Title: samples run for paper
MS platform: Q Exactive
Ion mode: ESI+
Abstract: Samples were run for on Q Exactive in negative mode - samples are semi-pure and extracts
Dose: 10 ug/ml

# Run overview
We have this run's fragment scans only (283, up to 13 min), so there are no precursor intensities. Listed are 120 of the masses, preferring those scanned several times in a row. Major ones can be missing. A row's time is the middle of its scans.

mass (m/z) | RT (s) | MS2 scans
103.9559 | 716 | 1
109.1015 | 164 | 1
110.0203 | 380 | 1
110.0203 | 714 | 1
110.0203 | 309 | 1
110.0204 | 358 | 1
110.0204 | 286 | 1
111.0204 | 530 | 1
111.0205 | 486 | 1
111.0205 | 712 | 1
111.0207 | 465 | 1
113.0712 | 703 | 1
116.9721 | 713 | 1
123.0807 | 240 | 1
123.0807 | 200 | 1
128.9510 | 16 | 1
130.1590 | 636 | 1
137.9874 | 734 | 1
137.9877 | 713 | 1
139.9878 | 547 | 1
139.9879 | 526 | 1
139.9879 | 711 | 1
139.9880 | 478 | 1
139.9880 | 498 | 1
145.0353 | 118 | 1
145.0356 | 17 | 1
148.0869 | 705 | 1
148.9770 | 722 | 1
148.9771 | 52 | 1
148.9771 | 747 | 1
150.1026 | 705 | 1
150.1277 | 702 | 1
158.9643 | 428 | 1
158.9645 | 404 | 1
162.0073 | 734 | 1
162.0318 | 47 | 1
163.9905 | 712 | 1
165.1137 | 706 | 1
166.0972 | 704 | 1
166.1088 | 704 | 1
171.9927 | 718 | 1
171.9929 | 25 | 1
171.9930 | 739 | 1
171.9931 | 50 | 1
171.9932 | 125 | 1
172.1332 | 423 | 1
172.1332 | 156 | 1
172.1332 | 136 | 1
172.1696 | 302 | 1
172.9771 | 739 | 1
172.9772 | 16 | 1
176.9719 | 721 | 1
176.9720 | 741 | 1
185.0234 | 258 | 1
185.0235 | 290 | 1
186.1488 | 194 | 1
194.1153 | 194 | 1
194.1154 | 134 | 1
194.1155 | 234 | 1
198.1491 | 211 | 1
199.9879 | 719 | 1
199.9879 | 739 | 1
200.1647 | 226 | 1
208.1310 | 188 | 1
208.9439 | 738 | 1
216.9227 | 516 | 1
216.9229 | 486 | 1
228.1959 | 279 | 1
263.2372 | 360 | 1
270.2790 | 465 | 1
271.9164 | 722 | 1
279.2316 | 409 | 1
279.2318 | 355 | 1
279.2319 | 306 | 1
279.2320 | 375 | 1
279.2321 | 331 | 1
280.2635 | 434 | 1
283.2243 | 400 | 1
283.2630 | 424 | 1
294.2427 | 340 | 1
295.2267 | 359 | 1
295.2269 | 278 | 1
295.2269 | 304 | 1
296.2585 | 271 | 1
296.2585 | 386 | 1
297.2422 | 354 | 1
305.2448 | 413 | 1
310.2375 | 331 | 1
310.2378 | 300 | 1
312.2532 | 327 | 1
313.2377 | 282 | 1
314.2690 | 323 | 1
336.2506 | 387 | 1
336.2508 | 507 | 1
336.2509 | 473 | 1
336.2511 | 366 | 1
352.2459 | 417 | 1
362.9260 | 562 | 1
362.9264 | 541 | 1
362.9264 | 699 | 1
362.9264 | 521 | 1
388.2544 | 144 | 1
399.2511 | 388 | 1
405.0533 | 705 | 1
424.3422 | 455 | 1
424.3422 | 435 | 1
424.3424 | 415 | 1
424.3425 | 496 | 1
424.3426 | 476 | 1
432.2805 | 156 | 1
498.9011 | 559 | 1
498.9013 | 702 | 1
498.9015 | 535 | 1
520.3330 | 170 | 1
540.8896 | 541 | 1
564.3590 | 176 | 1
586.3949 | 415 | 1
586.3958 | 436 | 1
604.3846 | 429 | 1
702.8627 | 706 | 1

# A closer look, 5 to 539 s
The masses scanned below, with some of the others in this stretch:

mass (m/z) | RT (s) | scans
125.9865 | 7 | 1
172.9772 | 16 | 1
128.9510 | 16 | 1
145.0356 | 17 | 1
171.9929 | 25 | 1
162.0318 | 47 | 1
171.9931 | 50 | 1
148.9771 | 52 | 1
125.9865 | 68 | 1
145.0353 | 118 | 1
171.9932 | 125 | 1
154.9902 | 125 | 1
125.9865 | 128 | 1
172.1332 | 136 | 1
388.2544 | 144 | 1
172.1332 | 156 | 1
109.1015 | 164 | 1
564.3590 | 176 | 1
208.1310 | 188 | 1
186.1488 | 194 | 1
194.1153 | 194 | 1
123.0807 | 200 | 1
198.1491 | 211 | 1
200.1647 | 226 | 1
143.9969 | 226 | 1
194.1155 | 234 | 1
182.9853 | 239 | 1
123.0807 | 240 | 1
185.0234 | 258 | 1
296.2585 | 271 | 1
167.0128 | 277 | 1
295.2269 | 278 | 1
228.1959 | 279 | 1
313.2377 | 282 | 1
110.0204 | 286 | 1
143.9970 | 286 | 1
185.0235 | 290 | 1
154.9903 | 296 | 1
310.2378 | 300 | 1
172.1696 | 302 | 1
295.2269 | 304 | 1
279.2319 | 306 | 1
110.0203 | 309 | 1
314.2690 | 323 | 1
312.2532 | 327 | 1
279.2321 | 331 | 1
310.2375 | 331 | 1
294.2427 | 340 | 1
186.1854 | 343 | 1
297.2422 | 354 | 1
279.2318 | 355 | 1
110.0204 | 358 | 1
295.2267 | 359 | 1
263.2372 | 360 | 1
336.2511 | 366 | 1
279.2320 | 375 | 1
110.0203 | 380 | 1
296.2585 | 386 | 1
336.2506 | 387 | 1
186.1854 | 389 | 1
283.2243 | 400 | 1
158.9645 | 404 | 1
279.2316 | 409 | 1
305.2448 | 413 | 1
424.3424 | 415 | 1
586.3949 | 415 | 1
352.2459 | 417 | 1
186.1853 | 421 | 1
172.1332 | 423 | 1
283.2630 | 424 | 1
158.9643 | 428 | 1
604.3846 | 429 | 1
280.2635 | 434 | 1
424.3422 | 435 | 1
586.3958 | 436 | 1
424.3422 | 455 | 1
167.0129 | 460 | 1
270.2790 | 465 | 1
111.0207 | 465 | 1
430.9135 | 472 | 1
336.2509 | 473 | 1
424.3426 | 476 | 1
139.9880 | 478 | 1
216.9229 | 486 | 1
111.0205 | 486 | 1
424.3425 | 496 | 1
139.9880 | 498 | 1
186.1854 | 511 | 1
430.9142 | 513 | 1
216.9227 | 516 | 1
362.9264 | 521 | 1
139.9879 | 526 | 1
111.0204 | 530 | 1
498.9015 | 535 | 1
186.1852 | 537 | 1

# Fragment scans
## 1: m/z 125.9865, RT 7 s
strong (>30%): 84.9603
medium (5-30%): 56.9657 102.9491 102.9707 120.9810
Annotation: Reads as calcium adduct ion (CaC3H4NO2+).

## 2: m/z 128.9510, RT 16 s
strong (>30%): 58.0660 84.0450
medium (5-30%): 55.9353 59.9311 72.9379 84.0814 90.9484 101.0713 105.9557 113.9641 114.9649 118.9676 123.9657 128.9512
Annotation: Formula: undetermined. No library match.

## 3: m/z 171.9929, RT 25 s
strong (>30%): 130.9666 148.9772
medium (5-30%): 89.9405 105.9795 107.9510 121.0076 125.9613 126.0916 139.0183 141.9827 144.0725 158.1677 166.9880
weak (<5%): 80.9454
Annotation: Reads as inorganic or metal-containing ion.

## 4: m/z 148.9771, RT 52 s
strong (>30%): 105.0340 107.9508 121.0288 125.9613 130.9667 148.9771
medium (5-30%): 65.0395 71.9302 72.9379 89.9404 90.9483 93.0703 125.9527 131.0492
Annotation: Reads as inorganic or metal-containing ion.

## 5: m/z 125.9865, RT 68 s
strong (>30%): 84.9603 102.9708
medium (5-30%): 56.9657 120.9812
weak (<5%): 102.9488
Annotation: Reads as calcium adduct ion (CaC3H4NO2+).

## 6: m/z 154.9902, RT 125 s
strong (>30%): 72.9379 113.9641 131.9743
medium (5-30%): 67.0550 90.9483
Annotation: Reads as inorganic or metal-containing ion.

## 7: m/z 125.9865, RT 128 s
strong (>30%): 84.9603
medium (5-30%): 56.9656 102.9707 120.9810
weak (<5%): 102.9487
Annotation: Reads as calcium adduct ion (CaC3H4NO2+).

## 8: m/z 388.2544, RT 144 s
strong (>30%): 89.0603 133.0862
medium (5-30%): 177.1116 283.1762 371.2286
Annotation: Likely Octaethylene glycol, OCCOCCOCCOCCOCCOCCOCCOCCO (C16H34O9, [M+NH4]+).
Peak formulas, by exact mass: m/z 371.2286 C16H35O9+; m/z 283.1762 C12H27O7+ (piece *OCCOCCOCCOCCOCCOCCO); m/z 133.0862 C6H13O3+ (piece *CCOCCOCCO); m/z 89.0603 C4H9O2+ (piece *CCOCCO)
Chance of each structure for C16H34O9 [M+NH4]+: Octaethylene glycol, OCCOCCOCCOCCOCCOCCOCCOCCO: 89%; none of these: 11%

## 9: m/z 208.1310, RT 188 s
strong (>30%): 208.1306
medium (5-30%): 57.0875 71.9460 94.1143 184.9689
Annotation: The ion is C10H19NNaO2+. Another ion of the same compound would help confirm this.

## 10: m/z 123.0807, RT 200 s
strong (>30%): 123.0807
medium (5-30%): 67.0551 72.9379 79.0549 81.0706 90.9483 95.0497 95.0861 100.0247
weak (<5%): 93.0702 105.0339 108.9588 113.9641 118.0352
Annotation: Ion C8H11O+, likely [M+H]+ of C8H10O; structure open. This scan alone may not settle the call.
Peak formulas, by exact mass: m/z 123.0807 precursor; m/z 95.0861 C7H11+; m/z 95.0497 C6H7O+; m/z 93.0702 C7H9+; m/z 81.0706 C6H9+; m/z 79.0549 C6H7+; m/z 67.0551 C5H7+
Chance of each structure for C8H10O [M+H]+: 4-Ethylphenol, CCc1ccc(O)cc1: 13%; 1-Phenylethanol, CC(O)c1ccccc1: 6%; 2-Ethylphenol, CCc1ccccc1O: 3%; 2-Methylbenzyl alcohol, Cc1ccccc1CO: 3%; none of these: 75%

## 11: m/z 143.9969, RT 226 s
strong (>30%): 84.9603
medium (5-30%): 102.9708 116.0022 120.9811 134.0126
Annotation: Reads as calcium adduct ion (CaC4H5N2Na+).

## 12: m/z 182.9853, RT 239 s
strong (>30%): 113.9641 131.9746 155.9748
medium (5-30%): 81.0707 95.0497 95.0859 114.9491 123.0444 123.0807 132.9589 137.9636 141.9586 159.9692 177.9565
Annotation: Reads as inorganic or metal-containing ion.

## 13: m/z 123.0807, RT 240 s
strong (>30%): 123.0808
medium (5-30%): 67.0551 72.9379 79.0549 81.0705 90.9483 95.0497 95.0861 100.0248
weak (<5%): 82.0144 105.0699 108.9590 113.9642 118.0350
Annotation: Ion C8H11O+, likely [M+H]+ of C8H10O; structure open.
Peak formulas, by exact mass: m/z 123.0808 precursor; m/z 105.0699 C8H9+; m/z 95.0861 C7H11+; m/z 95.0497 C6H7O+; m/z 81.0705 C6H9+; m/z 79.0549 C6H7+; m/z 67.0551 C5H7+
Chance of each structure for C8H10O [M+H]+: 4-Ethylphenol, CCc1ccc(O)cc1: 6%; 1-Phenylethanol, CC(O)c1ccccc1: 4%; 2-Ethylphenol, CCc1ccccc1O: 4%; 2-Methylbenzyl alcohol, Cc1ccccc1CO: 3%; none of these: 83%

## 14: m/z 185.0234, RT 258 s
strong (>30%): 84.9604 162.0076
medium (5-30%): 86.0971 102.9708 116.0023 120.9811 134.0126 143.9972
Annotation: Reads as calcium adduct ion (CaC5H9N2O3+).

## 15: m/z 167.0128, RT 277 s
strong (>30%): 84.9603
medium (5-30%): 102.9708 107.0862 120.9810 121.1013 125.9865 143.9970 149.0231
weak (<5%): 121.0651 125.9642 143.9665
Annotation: Reads as inorganic or metal-containing ion.

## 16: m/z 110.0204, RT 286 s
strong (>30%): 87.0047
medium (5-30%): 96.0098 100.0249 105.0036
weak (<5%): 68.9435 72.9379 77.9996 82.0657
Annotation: Reads as inorganic or metal-containing ion.

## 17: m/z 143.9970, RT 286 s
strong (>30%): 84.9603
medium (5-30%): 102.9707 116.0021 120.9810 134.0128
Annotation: Reads as calcium adduct ion (CaC4H5N2Na+).

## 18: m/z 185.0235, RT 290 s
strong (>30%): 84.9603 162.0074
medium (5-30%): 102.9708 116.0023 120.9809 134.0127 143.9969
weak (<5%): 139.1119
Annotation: Reads as calcium adduct ion (CaC5H9N2O3+).

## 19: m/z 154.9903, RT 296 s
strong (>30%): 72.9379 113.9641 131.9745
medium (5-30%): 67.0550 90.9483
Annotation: Reads as inorganic or metal-containing ion.

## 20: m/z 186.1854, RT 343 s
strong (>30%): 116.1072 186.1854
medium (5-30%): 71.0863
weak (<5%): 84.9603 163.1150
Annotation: Ion C11H24NO+, likely [M+H]+ of C11H23NO; structure open.
Peak formulas, by exact mass: m/z 186.1854 precursor; m/z 116.1072 C6H14NO+; m/z 71.0863 C5H11+
Chance of each structure for C11H23NO [M+H]+: CCC(C)CNC(=O)C(C)C(C)C (in silico): 12%; N-[(2S)-2-methylbutyl]hexanamide, CCCCCC(=O)NCC(C)CC: 8%; 3-methyl-N-(2-methylbutyl)pentanamide, CCC(C)CNC(=O)CC(C)CC: 8%; N-pentylhexanamide, CCCCCNC(=O)CCCCC: 7%; none of these: 65%

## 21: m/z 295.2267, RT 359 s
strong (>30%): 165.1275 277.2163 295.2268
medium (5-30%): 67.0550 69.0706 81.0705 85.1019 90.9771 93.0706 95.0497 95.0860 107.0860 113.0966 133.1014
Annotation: Ion C18H31O3+, likely [M+H]+ of C18H30O3; structure open.
Peak formulas, by exact mass: m/z 295.2268 precursor; m/z 277.2163 C18H29O2+; m/z 165.1275 C11H17O+; m/z 133.1014 C10H13+; m/z 113.0966 C7H13O+; m/z 107.0860 C8H11+; m/z 95.0860 C7H11+; m/z 95.0497 C6H7O+; m/z 93.0706 C7H9+; m/z 85.1019 C6H13+; m/z 81.0705 C6H9+; m/z 69.0706 C5H9+; m/z 67.0550 C5H7+

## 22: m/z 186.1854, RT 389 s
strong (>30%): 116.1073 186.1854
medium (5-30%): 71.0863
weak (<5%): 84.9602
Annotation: Ion C11H24NO+, likely [M+H]+ of C11H23NO; structure open.
Peak formulas, by exact mass: m/z 186.1854 precursor; m/z 116.1073 C6H14NO+; m/z 71.0863 C5H11+
Chance of each structure for C11H23NO [M+H]+: CCC(C)CNC(=O)C(C)C(C)C (in silico): 12%; N-[(2S)-2-methylbutyl]hexanamide, CCCCCC(=O)NCC(C)CC: 8%; 3-methyl-N-(2-methylbutyl)pentanamide, CCC(C)CNC(=O)CC(C)CC: 8%; N-pentylhexanamide, CCCCCNC(=O)CCCCC: 7%; none of these: 65%

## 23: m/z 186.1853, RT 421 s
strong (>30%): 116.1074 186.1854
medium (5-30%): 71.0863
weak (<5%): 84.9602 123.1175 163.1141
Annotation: Ion C11H24NO+, likely [M+H]+ of C11H23NO; structure open.
Peak formulas, by exact mass: m/z 186.1854 precursor; m/z 123.1175 C9H15+; m/z 116.1074 C6H14NO+; m/z 71.0863 C5H11+
Chance of each structure for C11H23NO [M+H]+: CCC(C)CNC(=O)C(C)C(C)C (in silico): 14%; 3-methyl-N-(2-methylbutyl)pentanamide, CCC(C)CNC(=O)CC(C)CC: 4%; 2,3-dimethyl-N-(3-methylbutyl)butanamide, CC(C)CCNC(=O)C(C)C(C)C: 3%; none of these: 79%

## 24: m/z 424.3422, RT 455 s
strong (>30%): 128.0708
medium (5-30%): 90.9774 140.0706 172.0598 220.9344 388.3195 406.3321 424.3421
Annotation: The ion is C25H46NO4+.
Peak formulas, by exact mass: m/z 424.3421 precursor; m/z 406.3321 C25H44NO3+; m/z 140.0706 C7H10NO2+; m/z 128.0708 C6H10NO2+

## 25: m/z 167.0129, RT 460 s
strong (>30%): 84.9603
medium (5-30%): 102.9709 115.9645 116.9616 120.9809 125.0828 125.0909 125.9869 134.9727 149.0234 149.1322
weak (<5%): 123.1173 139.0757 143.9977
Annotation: Reads as inorganic or metal-containing ion.

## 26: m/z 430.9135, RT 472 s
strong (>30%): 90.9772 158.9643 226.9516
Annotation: Reads as salt cluster ion.

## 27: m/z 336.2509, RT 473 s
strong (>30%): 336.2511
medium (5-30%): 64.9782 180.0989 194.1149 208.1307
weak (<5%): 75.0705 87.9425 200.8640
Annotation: Best ion formula, uncertain: C18H35NNaO3+. This scan alone may not settle the call.

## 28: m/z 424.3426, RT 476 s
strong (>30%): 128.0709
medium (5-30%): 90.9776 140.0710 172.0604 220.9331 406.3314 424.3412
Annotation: The ion is C25H46NO4+.
Peak formulas, by exact mass: m/z 424.3412 precursor; m/z 406.3314 C25H44NO3+; m/z 172.0604 C7H10NO4+; m/z 140.0710 C7H10NO2+; m/z 128.0709 C6H10NO2+

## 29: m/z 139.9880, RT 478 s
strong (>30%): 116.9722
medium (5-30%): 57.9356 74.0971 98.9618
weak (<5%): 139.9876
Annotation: Reads as inorganic or metal-containing ion. This scan alone may not settle the call.

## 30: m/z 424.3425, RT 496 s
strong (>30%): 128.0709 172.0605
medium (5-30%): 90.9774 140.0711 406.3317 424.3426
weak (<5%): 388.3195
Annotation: The ion is C25H46NO4+.
Peak formulas, by exact mass: m/z 424.3426 precursor; m/z 406.3317 C25H44NO3+; m/z 172.0605 C7H10NO4+; m/z 140.0711 C7H10NO2+; m/z 128.0709 C6H10NO2+

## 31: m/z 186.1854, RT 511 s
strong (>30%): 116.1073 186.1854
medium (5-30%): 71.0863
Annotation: Ion C11H24NO+, likely [M+H]+ of C11H23NO; structure open.
Peak formulas, by exact mass: m/z 186.1854 precursor; m/z 116.1073 C6H14NO+; m/z 71.0863 C5H11+

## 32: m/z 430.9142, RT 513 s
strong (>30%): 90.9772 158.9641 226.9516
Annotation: Reads as salt cluster ion.

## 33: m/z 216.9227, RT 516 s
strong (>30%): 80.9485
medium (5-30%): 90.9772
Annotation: Reads as salt cluster ion (C2H2O4ClNa4+).

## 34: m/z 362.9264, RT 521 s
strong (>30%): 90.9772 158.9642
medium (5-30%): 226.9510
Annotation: Reads as salt cluster ion.

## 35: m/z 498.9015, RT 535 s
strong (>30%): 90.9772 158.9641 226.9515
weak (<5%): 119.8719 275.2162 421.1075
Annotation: Reads as salt cluster ion.

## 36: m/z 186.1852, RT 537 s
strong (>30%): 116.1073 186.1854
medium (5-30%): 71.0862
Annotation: Ion C11H24NO+, likely [M+H]+ of C11H23NO; structure open.
Peak formulas, by exact mass: m/z 186.1854 precursor; m/z 116.1073 C6H14NO+; m/z 71.0862 C5H11+

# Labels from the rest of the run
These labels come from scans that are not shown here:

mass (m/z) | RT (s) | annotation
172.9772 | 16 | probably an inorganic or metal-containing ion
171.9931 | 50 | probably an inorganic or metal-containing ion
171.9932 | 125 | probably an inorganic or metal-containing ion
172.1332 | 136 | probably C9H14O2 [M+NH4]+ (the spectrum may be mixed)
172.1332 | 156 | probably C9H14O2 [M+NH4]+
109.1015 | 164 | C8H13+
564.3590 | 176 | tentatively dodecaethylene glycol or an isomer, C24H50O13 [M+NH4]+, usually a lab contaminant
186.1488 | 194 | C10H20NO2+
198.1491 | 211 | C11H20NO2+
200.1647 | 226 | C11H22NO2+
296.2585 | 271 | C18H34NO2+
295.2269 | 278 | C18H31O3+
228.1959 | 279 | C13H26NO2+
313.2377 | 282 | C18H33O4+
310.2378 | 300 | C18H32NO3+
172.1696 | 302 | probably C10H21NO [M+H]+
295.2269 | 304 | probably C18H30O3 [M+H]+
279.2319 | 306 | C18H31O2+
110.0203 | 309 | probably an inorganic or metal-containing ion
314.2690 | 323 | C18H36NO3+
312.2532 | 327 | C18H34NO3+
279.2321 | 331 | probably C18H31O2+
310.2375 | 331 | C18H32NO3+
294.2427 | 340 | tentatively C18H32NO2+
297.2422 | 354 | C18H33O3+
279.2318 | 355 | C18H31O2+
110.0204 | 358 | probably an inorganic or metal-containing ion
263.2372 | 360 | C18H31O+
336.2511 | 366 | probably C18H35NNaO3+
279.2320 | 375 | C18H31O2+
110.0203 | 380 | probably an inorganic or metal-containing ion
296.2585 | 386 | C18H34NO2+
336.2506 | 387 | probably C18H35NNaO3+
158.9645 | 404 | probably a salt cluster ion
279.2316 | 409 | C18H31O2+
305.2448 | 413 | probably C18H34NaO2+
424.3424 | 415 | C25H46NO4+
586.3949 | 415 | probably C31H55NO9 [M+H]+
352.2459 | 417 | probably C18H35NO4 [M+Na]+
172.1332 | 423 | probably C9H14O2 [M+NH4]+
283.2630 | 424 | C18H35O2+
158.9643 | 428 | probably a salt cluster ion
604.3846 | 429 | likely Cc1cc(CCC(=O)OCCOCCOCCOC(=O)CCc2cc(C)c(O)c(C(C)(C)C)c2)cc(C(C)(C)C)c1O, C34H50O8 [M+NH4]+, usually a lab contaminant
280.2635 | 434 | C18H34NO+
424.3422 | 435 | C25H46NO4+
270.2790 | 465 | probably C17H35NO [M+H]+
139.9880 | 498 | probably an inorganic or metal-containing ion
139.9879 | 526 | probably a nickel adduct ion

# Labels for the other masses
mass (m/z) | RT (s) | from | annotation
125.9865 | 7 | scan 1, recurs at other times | probably a calcium adduct ion (perhaps background, or a peak's tail)
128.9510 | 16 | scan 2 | no label
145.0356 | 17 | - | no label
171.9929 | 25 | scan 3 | probably an inorganic or metal-containing ion
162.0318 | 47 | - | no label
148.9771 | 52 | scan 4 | probably an inorganic or metal-containing ion
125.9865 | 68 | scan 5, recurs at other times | probably a calcium adduct ion (perhaps background, or a peak's tail)
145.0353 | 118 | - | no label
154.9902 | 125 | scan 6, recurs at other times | probably an inorganic or metal-containing ion (perhaps background, or a peak's tail)
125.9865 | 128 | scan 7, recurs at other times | probably a calcium adduct ion (perhaps background, or a peak's tail)
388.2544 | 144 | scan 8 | likely Octaethylene glycol, C16H34O9 [M+NH4]+, usually a lab contaminant
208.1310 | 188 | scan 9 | probably C10H19NNaO2+
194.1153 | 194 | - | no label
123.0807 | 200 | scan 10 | probably C8H10O [M+H]+
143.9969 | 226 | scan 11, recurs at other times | probably a calcium adduct ion (perhaps background, or a peak's tail)
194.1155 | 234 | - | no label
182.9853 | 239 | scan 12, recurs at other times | probably an inorganic or metal-containing ion (perhaps background, or a peak's tail)
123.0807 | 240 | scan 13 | probably C8H10O [M+H]+
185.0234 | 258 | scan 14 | probably a calcium adduct ion
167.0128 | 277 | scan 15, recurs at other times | probably an inorganic or metal-containing ion (perhaps background, or a peak's tail)
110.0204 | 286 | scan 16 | probably an inorganic or metal-containing ion
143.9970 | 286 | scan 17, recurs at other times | probably a calcium adduct ion (perhaps background, or a peak's tail)
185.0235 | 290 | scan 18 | probably a calcium adduct ion
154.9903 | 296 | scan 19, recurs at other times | probably an inorganic or metal-containing ion (perhaps background, or a peak's tail)
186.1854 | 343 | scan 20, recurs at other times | probably C11H23NO [M+H]+ (perhaps background, or a peak's tail)
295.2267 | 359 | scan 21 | probably C18H30O3 [M+H]+
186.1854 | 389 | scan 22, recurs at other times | probably C11H23NO [M+H]+ (perhaps background, or a peak's tail)
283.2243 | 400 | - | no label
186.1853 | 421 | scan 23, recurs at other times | probably C11H23NO [M+H]+ (perhaps background, or a peak's tail)
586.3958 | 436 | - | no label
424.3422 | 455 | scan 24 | C25H46NO4+
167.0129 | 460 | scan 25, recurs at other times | probably an inorganic or metal-containing ion (perhaps background, or a peak's tail)
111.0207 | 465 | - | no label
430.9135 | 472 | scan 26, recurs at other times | probably a salt cluster ion (perhaps background, or a peak's tail)
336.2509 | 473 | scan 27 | tentatively C18H35NNaO3+
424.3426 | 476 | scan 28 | C25H46NO4+
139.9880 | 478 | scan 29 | probably an inorganic or metal-containing ion
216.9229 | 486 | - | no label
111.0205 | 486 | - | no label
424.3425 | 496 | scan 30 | C25H46NO4+
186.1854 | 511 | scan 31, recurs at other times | probably C11H23NO [M+H]+ (perhaps background, or a peak's tail)
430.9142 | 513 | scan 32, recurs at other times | probably a salt cluster ion (perhaps background, or a peak's tail)
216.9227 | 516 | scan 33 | probably a salt cluster ion
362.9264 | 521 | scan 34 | probably a salt cluster ion
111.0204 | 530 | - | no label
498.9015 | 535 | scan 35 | probably a salt cluster ion
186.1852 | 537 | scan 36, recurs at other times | probably C11H23NO [M+H]+ (perhaps background, or a peak's tail)